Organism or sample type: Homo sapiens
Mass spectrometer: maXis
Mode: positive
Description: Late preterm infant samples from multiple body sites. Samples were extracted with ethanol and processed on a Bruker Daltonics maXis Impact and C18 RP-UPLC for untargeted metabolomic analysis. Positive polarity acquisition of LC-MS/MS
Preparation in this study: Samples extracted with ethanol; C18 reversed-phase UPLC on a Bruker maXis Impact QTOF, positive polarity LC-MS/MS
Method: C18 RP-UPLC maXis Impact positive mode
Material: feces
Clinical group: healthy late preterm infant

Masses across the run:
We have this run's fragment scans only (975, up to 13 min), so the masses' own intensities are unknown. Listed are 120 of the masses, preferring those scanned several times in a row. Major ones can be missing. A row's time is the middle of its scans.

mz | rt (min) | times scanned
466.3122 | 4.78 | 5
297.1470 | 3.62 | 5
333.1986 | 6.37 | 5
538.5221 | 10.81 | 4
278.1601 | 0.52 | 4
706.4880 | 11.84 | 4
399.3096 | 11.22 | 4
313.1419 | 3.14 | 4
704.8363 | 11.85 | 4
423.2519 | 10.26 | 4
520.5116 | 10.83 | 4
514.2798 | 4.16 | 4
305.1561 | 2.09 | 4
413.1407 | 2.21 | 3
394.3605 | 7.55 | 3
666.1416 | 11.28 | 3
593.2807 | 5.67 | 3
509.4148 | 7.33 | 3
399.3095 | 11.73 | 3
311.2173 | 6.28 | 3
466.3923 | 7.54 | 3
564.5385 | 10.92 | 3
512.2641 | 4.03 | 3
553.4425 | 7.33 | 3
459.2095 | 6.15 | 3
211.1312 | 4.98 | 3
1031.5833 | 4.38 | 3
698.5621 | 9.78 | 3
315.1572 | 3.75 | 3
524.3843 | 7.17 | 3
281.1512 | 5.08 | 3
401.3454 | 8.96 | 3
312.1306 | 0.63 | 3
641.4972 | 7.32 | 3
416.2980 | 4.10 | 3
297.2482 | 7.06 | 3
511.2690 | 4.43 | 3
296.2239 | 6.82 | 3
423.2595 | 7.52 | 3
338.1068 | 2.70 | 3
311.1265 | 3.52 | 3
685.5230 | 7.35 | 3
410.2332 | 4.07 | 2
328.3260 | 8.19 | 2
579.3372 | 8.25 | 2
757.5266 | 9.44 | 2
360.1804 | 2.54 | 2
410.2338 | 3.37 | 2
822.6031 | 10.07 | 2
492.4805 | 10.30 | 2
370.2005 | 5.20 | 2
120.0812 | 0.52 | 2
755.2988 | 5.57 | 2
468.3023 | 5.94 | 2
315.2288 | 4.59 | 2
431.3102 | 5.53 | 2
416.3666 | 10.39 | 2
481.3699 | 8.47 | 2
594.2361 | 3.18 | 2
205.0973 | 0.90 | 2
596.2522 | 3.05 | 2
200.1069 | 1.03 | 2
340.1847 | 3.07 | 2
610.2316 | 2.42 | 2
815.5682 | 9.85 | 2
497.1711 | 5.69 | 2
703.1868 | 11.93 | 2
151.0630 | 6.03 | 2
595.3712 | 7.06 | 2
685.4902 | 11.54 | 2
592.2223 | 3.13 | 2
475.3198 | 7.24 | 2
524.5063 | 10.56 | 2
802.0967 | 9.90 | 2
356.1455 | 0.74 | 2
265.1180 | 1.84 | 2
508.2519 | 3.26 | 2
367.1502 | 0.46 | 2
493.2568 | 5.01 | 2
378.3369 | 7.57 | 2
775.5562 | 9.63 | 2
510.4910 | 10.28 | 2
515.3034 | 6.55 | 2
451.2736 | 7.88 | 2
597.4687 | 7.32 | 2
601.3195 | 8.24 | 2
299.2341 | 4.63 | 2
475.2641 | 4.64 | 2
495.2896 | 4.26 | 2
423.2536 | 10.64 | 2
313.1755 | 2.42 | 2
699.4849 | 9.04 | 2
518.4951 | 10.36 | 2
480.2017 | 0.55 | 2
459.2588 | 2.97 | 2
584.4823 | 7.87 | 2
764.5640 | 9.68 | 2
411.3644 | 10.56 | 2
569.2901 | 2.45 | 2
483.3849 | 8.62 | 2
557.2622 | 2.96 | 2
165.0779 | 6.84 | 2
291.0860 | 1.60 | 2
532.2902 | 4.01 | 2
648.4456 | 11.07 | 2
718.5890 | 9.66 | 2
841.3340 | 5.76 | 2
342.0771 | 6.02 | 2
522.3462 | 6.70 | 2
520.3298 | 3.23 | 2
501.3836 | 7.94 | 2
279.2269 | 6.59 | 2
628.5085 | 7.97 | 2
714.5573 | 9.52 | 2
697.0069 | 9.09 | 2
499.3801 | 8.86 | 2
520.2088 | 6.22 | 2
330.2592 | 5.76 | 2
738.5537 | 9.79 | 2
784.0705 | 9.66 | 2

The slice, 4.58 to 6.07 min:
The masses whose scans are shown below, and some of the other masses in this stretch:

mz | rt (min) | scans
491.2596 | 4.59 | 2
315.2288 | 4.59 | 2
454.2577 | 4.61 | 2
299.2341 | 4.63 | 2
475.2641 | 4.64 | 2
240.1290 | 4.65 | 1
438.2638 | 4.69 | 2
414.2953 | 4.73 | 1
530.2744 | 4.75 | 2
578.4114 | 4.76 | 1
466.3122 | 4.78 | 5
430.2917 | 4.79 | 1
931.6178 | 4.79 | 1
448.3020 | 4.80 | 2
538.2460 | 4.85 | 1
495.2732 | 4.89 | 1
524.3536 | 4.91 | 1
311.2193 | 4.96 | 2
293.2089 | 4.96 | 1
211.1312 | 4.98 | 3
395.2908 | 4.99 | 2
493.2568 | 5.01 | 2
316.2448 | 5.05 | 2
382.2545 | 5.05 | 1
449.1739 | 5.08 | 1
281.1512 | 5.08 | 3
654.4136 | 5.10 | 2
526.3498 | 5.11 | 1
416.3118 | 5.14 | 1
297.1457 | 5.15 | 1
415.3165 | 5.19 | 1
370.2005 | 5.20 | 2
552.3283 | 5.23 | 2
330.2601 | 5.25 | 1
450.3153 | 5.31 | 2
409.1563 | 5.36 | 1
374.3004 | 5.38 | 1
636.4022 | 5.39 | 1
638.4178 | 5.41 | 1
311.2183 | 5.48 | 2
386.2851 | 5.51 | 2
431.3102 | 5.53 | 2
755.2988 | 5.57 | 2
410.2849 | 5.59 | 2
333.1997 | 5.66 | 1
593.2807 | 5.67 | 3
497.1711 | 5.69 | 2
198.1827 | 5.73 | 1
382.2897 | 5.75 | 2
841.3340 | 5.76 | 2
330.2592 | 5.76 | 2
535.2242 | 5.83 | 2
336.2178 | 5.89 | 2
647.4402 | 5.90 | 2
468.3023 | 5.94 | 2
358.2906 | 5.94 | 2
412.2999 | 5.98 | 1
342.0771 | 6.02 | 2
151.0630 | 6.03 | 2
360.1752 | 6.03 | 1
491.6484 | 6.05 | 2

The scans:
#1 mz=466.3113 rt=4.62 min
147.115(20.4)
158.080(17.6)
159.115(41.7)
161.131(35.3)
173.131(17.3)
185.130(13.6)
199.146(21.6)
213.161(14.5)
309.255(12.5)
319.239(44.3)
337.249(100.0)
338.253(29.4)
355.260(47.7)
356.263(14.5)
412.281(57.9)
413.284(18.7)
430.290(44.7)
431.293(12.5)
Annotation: [M+H]+ of C26H43NO6: glycohyocholic acid, CC(CCC(=O)NCC(=O)O)C1CCC2C3C(O)C(O)C4CC(O)CCC4(C)C3CCC12C, or an isomer much like it. Estimated probability 0.98. Class: Steroids and steroid derivatives.
Assigned peaks: m/z 355.260 C24H35O2+; m/z 319.239 C24H31+; m/z 309.255 C23H33+; m/z 161.131 C12H17+; m/z 159.115 C12H15+; m/z 158.080 C7H12NO3+; m/z 147.115 C11H15+
Structure candidates for C26H43NO6 [M+H]+, most likely first: glycohyocholic acid, CC(CCC(=O)NCC(=O)O)C1CCC2C3C(O)C(O)C4CC(O)CCC4(C)C3CCC12C, p=0.25; CC(CCC(=O)NCC(=O)O)C1CCC2C3CC(O)C4CC(O)CCC4(C)C3CC(O)C12C, p=0.10; CC(CCC(=O)NCC(=O)O)C1CCC2C3(O)CCC4CC(O)CCC4(C)C3CC(O)C12C, p=0.05; CC12CCC3C(CCC4CCC(O)C(O)C43C)C1CCC2C(CO)CCC(=O)NCC(=O)O, p=0.04; CC(CCC(=O)NCC(=O)O)C1CCC2C3CC(O)C4(O)CC(O)CCC4(C)C3CCC12C, p=0.04; not listed, p=0.52

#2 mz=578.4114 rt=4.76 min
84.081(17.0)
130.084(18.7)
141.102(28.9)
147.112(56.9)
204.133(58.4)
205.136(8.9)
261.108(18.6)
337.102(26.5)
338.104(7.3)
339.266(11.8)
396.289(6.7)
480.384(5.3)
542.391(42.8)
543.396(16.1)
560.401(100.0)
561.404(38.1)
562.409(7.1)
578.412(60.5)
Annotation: C32H56N3O6+; most likely C32H55N3O6 as [M+H]+. No structure assigned. A better scan would help confirm this. Estimated probability 0.76.
Assigned peaks: m/z 578.412 C32H56N3O6+ (precursor); m/z 560.401 C32H54N3O5+ (H2O lost); m/z 542.391 C32H52N3O4+ (2 H2O lost); m/z 480.384 C27H50N3O4+ (C5H6O2 lost); m/z 396.289 C21H38N3O4+; m/z 261.108 C10H17N2O6+; m/z 204.133 C8H18N3O3+; m/z 147.112 C6H15N2O2+; m/z 141.102 C7H13N2O+; m/z 84.081 C5H10N+
Structure candidates for C32H55N3O6 [M+H]+, most likely first: CC(CCC(=O)NCC(=O)NC(CCCCN)C(=O)O)C1CCC2C3CCC4CC(O)CCC4(C)C3CC(O)C12C, p=0.15; CC(CCC(=O)NCC(=O)NC(CCCCN)C(=O)O)C1CCC2C3CC(O)C4CC(O)CCC4(C)C3CCC12C (in silico), p=0.05; CC(CCC(=O)NCC(=O)NC(CCCCN)C(=O)O)C1CCC2C3C(O)CC4CC(O)CCC4(C)C3CCC12C (in silico), p=0.04; not listed, p=0.76

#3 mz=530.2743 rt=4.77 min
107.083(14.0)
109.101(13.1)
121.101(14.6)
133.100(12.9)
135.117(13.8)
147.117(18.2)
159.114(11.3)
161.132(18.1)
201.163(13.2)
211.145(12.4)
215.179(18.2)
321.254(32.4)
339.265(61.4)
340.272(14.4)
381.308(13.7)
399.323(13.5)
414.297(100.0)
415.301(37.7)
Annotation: Tentatively glycodeoxycholic acid 3-sulfate, CC(CCC(=O)NCC(=O)O)C1CCC2C3CCC4CC(OS(=O)(=O)O)CCC4(C)C3CC(O)C12C (C26H43NO8S, [M+H]+). Estimated probability 0.53. Class: Steroids and steroid derivatives.
Assigned peaks: m/z 339.265 C24H35O+; m/z 321.254 C24H33+; m/z 215.179 C16H23+; m/z 201.163 C15H21+; m/z 161.132 C12H17+; m/z 147.117 C11H15+; m/z 135.117 C10H15+; m/z 133.100 C10H13+; m/z 121.101 C9H13+; m/z 109.101 C8H13+
Structure candidates for C26H43NO8S [M+H]+, most likely first: glycodeoxycholic acid 3-sulfate, CC(CCC(=O)NCC(=O)O)C1CCC2C3CCC4CC(OS(=O)(=O)O)CCC4(C)C3CC(O)C12C, p=0.53; CC(CCC(=O)NCC(=O)O)C1CCC2C3C(O)CC4CC(OS(=O)(=O)O)CCC4(C)C3CCC12C, p=0.09; glycochenodeoxycholic acid 7-sulfate, CC(CCC(=O)NCC(=O)O)C1CCC2C3C(OS(=O)(=O)O)CC4CC(O)CCC4(C)C3CCC12C, p=0.05; not listed, p=0.33

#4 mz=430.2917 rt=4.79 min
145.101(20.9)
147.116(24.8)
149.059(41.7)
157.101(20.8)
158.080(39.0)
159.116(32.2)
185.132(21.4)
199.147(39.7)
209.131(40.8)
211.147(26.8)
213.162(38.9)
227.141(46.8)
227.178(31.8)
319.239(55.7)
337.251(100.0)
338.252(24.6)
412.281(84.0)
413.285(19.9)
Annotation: Elutes with scan 1, and together they fit one molecule, C26H43NO6, as [M+H]+ there and [M+H-2H2O]+ here. From this scan alone: Likely glycocholic acid, CC(CCC(=O)NCC(=O)O)C1CCC2C3C(O)CC4CC(O)CCC4(C)C3CC(O)C12C (C26H43NO6, [M+H-2H2O]+). Estimated probability 0.73. Class: Steroids and steroid derivatives.
Assigned peaks: m/z 412.281 C26H38NO3+ (H2O lost); m/z 337.251 C24H33O+ (C2H7NO3 lost); m/z 319.239 C24H31+; m/z 227.178 C17H23+; m/z 227.141 C16H19O+; m/z 213.162 C16H21+; m/z 211.147 C16H19+; m/z 209.131 C16H17+; m/z 199.147 C15H19+; m/z 185.132 C14H17+; m/z 159.116 C12H15+; m/z 158.080 C7H12NO3+ (*C(C)CCC(=O)NCC(=O)O); m/z 157.101 C12H13+; m/z 149.059 C9H9O2+; m/z 147.116 C11H15+; m/z 145.101 C11H13+
Structure candidates for C26H43NO6 [M+H-2H2O]+, most likely first: glycocholic acid, CC(CCC(=O)NCC(=O)O)C1CCC2C3C(O)CC4CC(O)CCC4(C)C3CC(O)C12C, p=0.73; CC(CCC(=O)NCC(=O)O)C1CCC2C3(O)CCC4CC(O)CCC4(C)C3CC(O)C12C, p=0.03; not listed, p=0.24

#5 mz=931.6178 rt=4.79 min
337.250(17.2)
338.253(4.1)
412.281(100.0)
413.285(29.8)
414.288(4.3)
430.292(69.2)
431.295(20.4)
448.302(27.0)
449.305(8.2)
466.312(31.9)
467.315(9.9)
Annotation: Comes out with scan 1, and together they fit one molecule, C26H43NO6, as [M+H]+ there and [2M+H]+ here. Going by this scan only: Likely glycocholic acid, CC(CCC(=O)NCC(=O)O)C1CCC2C3C(O)CC4CC(O)CCC4(C)C3CC(O)C12C or a close isomer (C26H43NO6, [2M+H]+). This ion alone may not settle the call. Estimated probability 0.74.

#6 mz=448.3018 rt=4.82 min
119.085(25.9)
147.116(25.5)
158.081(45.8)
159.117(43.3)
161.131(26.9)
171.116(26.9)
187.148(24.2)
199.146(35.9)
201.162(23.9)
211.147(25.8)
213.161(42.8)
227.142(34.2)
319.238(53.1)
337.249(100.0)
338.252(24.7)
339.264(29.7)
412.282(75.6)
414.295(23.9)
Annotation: Ion formula probably C26H42NO5+. A better scan would help confirm this. Estimated probability 0.80.
Assigned peaks: m/z 412.282 C26H38NO3+ (2 H2O lost); m/z 227.142 C16H19O+; m/z 211.147 C16H19+; m/z 187.148 C14H19+; m/z 171.116 C13H15+; m/z 161.131 C12H17+; m/z 159.117 C12H15+; m/z 158.081 C7H12NO3+; m/z 147.116 C11H15+; m/z 119.085 C9H11+

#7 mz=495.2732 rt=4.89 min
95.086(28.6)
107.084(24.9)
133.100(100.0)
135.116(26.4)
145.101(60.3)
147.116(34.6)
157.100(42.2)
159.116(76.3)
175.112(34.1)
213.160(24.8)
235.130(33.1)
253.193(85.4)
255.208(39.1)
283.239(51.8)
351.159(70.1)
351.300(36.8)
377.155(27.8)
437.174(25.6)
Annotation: Ion formula probably C27H43O6S+. Estimated probability 0.54.
Assigned peaks: m/z 351.159 C19H27O4S+; m/z 253.193 C19H25+; m/z 175.112 C12H15O+; m/z 159.116 C12H15+; m/z 157.100 C12H13+; m/z 147.116 C11H15+; m/z 145.101 C11H13+; m/z 135.116 C10H15+; m/z 133.100 C10H13+; m/z 107.084 C8H11+; m/z 95.086 C7H11+

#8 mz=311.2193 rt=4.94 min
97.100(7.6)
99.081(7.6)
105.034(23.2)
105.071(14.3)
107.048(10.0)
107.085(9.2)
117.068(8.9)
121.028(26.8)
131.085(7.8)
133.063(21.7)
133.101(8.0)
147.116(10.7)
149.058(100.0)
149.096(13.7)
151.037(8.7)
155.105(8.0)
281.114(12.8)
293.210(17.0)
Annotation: Ion formula probably C18H31O4+. Estimated probability 0.54.
Assigned peaks: m/z 293.210 C18H29O3+ (H2O lost); m/z 155.105 C9H15O2+; m/z 151.037 C8H7O3+; m/z 149.096 C10H13O+; m/z 149.058 C9H9O2+; m/z 147.116 C11H15+; m/z 133.101 C10H13+; m/z 131.085 C10H11+; m/z 121.028 C7H5O2+; m/z 107.085 C8H11+; m/z 107.048 C7H7O+; m/z 105.071 C8H9+; m/z 105.034 C7H5O+; m/z 99.081 C6H11O+; m/z 97.100 C7H13+

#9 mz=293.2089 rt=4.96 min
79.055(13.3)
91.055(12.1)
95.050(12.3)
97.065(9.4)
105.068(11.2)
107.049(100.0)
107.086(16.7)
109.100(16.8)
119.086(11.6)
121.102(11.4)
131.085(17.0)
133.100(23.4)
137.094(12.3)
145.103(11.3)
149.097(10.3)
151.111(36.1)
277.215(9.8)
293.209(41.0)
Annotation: Ion formula probably C18H29O3+. Estimated probability 0.84.
Assigned peaks: m/z 293.209 C18H29O3+ (precursor); m/z 151.111 C10H15O+; m/z 149.097 C10H13O+; m/z 145.103 C11H13+; m/z 133.100 C10H13+; m/z 131.085 C10H11+; m/z 121.102 C9H13+; m/z 119.086 C9H11+; m/z 109.100 C8H13+; m/z 107.086 C8H11+; m/z 107.049 C7H7O+; m/z 97.065 C6H9O+; m/z 95.050 C6H7O+; m/z 91.055 C7H7+; m/z 79.055 C6H7+

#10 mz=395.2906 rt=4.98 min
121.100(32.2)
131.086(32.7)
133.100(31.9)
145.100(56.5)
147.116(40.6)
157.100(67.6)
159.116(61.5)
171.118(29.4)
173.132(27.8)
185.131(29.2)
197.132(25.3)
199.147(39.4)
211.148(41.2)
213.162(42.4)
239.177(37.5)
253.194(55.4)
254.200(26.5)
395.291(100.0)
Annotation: C27H39O2+; most likely C27H42O4 as [M+H-2H2O]+. No structure assigned. Estimated probability 0.83.
Assigned peaks: m/z 395.291 C27H39O2+ (precursor); m/z 253.194 C19H25+; m/z 239.177 C18H23+; m/z 213.162 C16H21+; m/z 211.148 C16H19+; m/z 199.147 C15H19+; m/z 197.132 C15H17+; m/z 185.131 C14H17+; m/z 173.132 C13H17+; m/z 171.118 C13H15+; m/z 159.116 C12H15+; m/z 157.100 C12H13+; m/z 147.116 C11H15+; m/z 145.100 C11H13+; m/z 133.100 C10H13+; m/z 131.086 C10H11+; m/z 121.100 C9H13+

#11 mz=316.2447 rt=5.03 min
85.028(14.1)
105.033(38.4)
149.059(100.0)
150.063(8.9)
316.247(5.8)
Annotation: Ion formula probably C17H34NO4+. Estimated probability 0.69.
Assigned peaks: m/z 316.247 C17H34NO4+ (precursor); m/z 149.059 C9H9O2+; m/z 105.033 C7H5O+; m/z 85.028 C4H5O2+

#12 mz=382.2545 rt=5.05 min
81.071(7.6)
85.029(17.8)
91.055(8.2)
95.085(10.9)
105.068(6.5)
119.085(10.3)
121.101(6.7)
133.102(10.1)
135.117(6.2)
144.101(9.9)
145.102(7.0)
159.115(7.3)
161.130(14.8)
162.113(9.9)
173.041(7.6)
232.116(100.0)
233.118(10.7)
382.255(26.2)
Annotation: Ion formula probably C21H36NO5+. A better scan would help confirm this. Estimated probability 0.82.
Assigned peaks: m/z 382.255 C21H36NO5+ (precursor); m/z 232.116 C10H18NO5+; m/z 162.113 C7H16NO3+; m/z 145.102 C11H13+; m/z 144.101 C7H14NO2+; m/z 135.117 C10H15+; m/z 133.102 C10H13+; m/z 121.101 C9H13+; m/z 119.085 C9H11+; m/z 95.085 C7H11+; m/z 91.055 C7H7+; m/z 85.029 C4H5O2+; m/z 81.071 C6H9+

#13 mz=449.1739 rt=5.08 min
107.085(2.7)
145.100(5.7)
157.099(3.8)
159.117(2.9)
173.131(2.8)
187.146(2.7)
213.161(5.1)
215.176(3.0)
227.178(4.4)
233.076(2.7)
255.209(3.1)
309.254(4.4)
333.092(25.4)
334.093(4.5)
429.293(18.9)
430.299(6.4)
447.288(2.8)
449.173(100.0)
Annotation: Ion formula probably C21H30NaO9+. A better scan would help confirm this. Estimated probability 0.57.
Assigned peaks: m/z 333.092 C15H18NaO7+; m/z 233.076 C11H14NaO4+

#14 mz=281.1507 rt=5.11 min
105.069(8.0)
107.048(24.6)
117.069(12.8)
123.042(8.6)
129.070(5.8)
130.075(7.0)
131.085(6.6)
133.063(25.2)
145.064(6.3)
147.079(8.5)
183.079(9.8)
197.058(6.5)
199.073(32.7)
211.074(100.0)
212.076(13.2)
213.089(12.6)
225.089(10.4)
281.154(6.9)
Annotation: C19H21O2+; most likely C19H20O2 as [M+H]+. No structure assigned. Estimated probability 0.86.
Assigned peaks: m/z 281.154 C19H21O2+ (precursor); m/z 225.089 C15H13O2+ (C4H8 lost); m/z 213.089 C14H13O2+ (C5H8 lost); m/z 211.074 C14H11O2+ (C5H10 lost); m/z 197.058 C13H9O2+ (C6H12 lost); m/z 183.079 C13H11O+ (C6H10O lost); m/z 145.064 C10H9O+; m/z 133.063 C9H9O+; m/z 131.085 C10H11+; m/z 129.070 C10H9+; m/z 117.069 C9H9+; m/z 107.048 C7H7O+; m/z 105.069 C8H9+
Structure candidates, most likely first: Oc1ccc2cc1Oc1ccc(cc1)CCCC=CCC2 as [M+H]+, p=0.47; Acerogenin B, Oc1ccc2cc1Oc1ccc(cc1)CCCCC(O)CC2 as [M+H-H2O]+, p=0.04; not listed, p=0.49

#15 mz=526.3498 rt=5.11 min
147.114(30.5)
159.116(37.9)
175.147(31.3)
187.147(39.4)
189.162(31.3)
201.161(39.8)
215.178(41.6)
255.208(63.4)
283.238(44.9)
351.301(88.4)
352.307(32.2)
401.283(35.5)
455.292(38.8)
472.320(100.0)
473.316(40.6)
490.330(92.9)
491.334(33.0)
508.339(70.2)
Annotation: C29H52NO5S+; most likely C29H51NO5S as [M+H]+. No structure assigned.

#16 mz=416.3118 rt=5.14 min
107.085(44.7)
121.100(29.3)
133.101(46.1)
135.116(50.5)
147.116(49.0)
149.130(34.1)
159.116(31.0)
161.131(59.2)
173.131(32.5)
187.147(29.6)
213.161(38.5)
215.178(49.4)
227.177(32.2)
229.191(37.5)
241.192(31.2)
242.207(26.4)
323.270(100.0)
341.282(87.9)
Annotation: The ion is C26H42NO3+. Estimated probability 1.00. Class: Steroids and steroid derivatives.
Assigned peaks: m/z 341.282 C24H37O+ (C2H5NO2 lost); m/z 215.178 C16H23+; m/z 187.147 C14H19+; m/z 173.131 C13H17+; m/z 159.116 C12H15+; m/z 147.116 C11H15+; m/z 135.116 C10H15+; m/z 133.101 C10H13+; m/z 121.100 C9H13+; m/z 107.085 C8H11+

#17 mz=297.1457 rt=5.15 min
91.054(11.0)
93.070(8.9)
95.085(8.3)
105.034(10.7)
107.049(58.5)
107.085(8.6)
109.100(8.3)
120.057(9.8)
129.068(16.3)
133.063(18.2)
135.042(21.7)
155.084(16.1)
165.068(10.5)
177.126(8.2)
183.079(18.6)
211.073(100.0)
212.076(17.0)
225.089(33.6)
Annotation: C19H21O3+; most likely C19H20O3 as [M+H]+. No structure assigned. Estimated probability 0.80.
Assigned peaks: m/z 225.089 C15H13O2+ (C4H8O lost); m/z 211.073 C14H11O2+ (C5H10O lost); m/z 183.079 C13H11O+; m/z 177.126 C12H17O+; m/z 135.042 C8H7O2+; m/z 109.100 C8H13+; m/z 107.085 C8H11+; m/z 107.049 C7H7O+; m/z 105.034 C7H5O+; m/z 95.085 C7H11+; m/z 93.070 C7H9+; m/z 91.054 C7H7+

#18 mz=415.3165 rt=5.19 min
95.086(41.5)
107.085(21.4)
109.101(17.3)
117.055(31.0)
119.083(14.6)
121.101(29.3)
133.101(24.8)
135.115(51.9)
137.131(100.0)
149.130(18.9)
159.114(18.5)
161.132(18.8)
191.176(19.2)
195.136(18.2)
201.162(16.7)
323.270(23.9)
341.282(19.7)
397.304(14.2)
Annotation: Ion formula probably C27H43O3+. Estimated probability 0.56.
Assigned peaks: m/z 341.282 C24H37O+ (C3H6O2 lost); m/z 323.270 C24H35+ (C3H8O3 lost); m/z 201.162 C15H21+; m/z 161.132 C12H17+; m/z 137.131 C10H17+; m/z 135.115 C10H15+; m/z 133.101 C10H13+; m/z 121.101 C9H13+; m/z 117.055 C5H9O3+; m/z 109.101 C8H13+; m/z 107.085 C8H11+; m/z 95.086 C7H11+

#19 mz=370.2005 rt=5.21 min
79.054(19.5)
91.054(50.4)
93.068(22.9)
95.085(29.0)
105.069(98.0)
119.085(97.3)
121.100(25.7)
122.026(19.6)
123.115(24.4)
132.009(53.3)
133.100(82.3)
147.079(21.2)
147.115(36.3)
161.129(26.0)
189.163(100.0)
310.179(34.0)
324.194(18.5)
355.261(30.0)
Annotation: C19H32NO4S+; most likely C19H31NO4S as [M+H]+. No structure assigned. A better scan would help confirm this. Estimated probability 0.74.
Assigned peaks: m/z 189.163 C14H21+; m/z 147.079 C10H11O+; m/z 133.100 C10H13+; m/z 122.026 C3H8NO2S+; m/z 121.100 C9H13+; m/z 119.085 C9H11+; m/z 105.069 C8H9+; m/z 95.085 C7H11+; m/z 91.054 C7H7+; m/z 79.054 C6H7+

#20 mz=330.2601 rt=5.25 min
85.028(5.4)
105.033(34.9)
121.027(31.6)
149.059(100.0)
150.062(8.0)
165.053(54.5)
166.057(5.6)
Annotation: Ion formula probably C18H36NO4+. A better scan would help confirm this. Estimated probability 0.68.
Assigned peaks: m/z 149.059 C9H9O2+; m/z 121.027 C7H5O2+; m/z 105.033 C7H5O+; m/z 85.028 C4H5O2+

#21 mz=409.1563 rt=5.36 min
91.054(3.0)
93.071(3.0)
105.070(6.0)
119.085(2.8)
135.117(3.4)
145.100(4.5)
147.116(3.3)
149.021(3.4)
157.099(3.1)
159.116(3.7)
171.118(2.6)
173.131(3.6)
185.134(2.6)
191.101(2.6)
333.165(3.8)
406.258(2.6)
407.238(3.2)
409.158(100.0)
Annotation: Ion formula probably C21H26N2NaO3S+. This ion alone may not settle the call. Estimated probability 0.57.
Assigned peaks: m/z 409.158 C21H26N2NaO3S+ (precursor); m/z 185.134 C14H17+; m/z 171.118 C13H15+; m/z 149.021 C6H6NaO3+; m/z 105.070 C8H9+; m/z 93.071 C7H9+; m/z 91.054 C7H7+

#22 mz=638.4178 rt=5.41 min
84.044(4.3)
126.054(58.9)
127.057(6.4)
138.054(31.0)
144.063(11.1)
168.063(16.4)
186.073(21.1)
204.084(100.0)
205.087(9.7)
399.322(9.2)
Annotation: C35H60NO9+; most likely C35H59NO9 as [M+H]+. No structure assigned. Some main peaks are unassigned, so the spectrum may be mixed.

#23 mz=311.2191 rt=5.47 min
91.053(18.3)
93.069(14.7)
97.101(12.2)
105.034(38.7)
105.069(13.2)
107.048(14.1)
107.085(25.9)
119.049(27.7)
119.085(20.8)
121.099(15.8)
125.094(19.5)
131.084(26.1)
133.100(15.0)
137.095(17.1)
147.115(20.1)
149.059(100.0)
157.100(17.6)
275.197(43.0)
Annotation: The ion is C18H31O4+. A better scan would help confirm this. Estimated probability 0.93.
Assigned peaks: m/z 157.100 C12H13+; m/z 149.059 C9H9O2+; m/z 137.095 C9H13O+; m/z 133.100 C10H13+; m/z 119.085 C9H11+; m/z 119.049 C8H7O+; m/z 107.085 C8H11+; m/z 107.048 C7H7O+; m/z 105.069 C8H9+; m/z 105.034 C7H5O+; m/z 97.101 C7H13+; m/z 93.069 C7H9+; m/z 91.053 C7H7+

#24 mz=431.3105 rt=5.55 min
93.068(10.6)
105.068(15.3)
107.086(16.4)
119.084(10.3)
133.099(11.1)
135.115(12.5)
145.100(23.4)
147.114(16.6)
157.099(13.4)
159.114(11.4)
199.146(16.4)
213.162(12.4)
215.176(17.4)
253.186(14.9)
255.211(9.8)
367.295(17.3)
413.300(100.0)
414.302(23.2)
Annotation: The ion is C27H43O4+.

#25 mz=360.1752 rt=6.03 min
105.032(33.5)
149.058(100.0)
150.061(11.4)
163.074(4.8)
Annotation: Ion formula probably C20H26NO5+. Some main peaks are unassigned, so the spectrum may be mixed.

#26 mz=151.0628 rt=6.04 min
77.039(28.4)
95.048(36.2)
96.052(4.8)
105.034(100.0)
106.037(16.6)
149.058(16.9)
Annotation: C6H7N4O+; most likely C6H6N4O as [M+H]+. No structure assigned. Some main peaks are unassigned, so the spectrum may be mixed.

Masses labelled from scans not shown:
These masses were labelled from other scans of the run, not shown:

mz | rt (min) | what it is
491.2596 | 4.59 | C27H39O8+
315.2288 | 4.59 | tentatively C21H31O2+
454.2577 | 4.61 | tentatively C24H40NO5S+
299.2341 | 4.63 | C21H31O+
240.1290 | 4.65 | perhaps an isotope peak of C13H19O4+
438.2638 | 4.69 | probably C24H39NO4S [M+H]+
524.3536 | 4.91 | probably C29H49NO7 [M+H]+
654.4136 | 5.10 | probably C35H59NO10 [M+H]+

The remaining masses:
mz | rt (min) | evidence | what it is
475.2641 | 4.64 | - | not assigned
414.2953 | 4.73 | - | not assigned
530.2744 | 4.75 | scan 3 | tentatively glycodeoxycholic acid 3-sulfate, C26H43NO8S [M+H]+
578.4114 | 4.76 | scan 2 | probably C32H55N3O6 [M+H]+
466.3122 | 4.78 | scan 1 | glycohyocholic acid or an isomer, C26H43NO6 [M+H]+
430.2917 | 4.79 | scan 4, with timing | likely glycocholic acid, C26H43NO6 [M+H-2H2O]+, though it may just be [M+H-2H2O]+ of the molecule that gives 466.3122 (glycohyocholic acid or an isomer)
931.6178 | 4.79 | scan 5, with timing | likely glycocholic acid or an isomer, C26H43NO6 [2M+H]+, though it may just be [2M+H]+ of the molecule that gives 466.3122 (glycohyocholic acid or an isomer)
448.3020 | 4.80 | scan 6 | tentatively C26H42NO5+
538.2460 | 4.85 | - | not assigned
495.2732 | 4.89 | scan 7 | tentatively C27H43O6S+
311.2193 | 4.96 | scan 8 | tentatively C18H31O4+
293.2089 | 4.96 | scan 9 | tentatively C18H29O3+
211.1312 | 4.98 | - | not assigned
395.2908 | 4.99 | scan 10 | probably C27H42O4 [M+H-2H2O]+
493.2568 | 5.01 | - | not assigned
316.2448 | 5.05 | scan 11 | tentatively C17H34NO4+
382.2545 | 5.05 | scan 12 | tentatively C21H36NO5+
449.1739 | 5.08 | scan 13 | tentatively C21H30NaO9+
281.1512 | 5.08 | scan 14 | probably C19H20O2 [M+H]+
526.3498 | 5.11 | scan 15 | probably C29H51NO5S [M+H]+
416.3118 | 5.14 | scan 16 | C26H42NO3+
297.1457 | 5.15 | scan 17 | probably C19H20O3 [M+H]+
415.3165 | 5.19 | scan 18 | tentatively C27H43O3+
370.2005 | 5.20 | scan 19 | probably C19H31NO4S [M+H]+
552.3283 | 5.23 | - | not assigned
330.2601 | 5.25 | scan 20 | tentatively C18H36NO4+
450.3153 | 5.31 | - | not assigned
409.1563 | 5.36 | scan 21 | tentatively C21H26N2NaO3S+
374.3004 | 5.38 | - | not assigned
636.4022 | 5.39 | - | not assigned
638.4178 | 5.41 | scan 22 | probably C35H59NO9 [M+H]+ (the spectrum may be mixed)
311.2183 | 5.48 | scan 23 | probably C18H31O4+
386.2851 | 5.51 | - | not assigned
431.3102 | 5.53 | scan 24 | probably C27H43O4+
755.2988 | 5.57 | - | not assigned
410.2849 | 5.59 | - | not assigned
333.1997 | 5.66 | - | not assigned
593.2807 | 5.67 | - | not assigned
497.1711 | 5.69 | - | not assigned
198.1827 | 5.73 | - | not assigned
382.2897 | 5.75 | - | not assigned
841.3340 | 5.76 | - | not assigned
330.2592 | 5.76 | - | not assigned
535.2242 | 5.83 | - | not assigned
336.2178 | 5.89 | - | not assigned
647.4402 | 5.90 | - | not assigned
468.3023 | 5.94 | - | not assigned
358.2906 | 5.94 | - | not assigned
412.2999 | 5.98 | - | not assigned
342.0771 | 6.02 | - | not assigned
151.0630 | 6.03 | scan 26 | probably C6H6N4O [M+H]+ (the spectrum may be mixed)
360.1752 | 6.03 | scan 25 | tentatively C20H26NO5+ (the spectrum may be mixed)
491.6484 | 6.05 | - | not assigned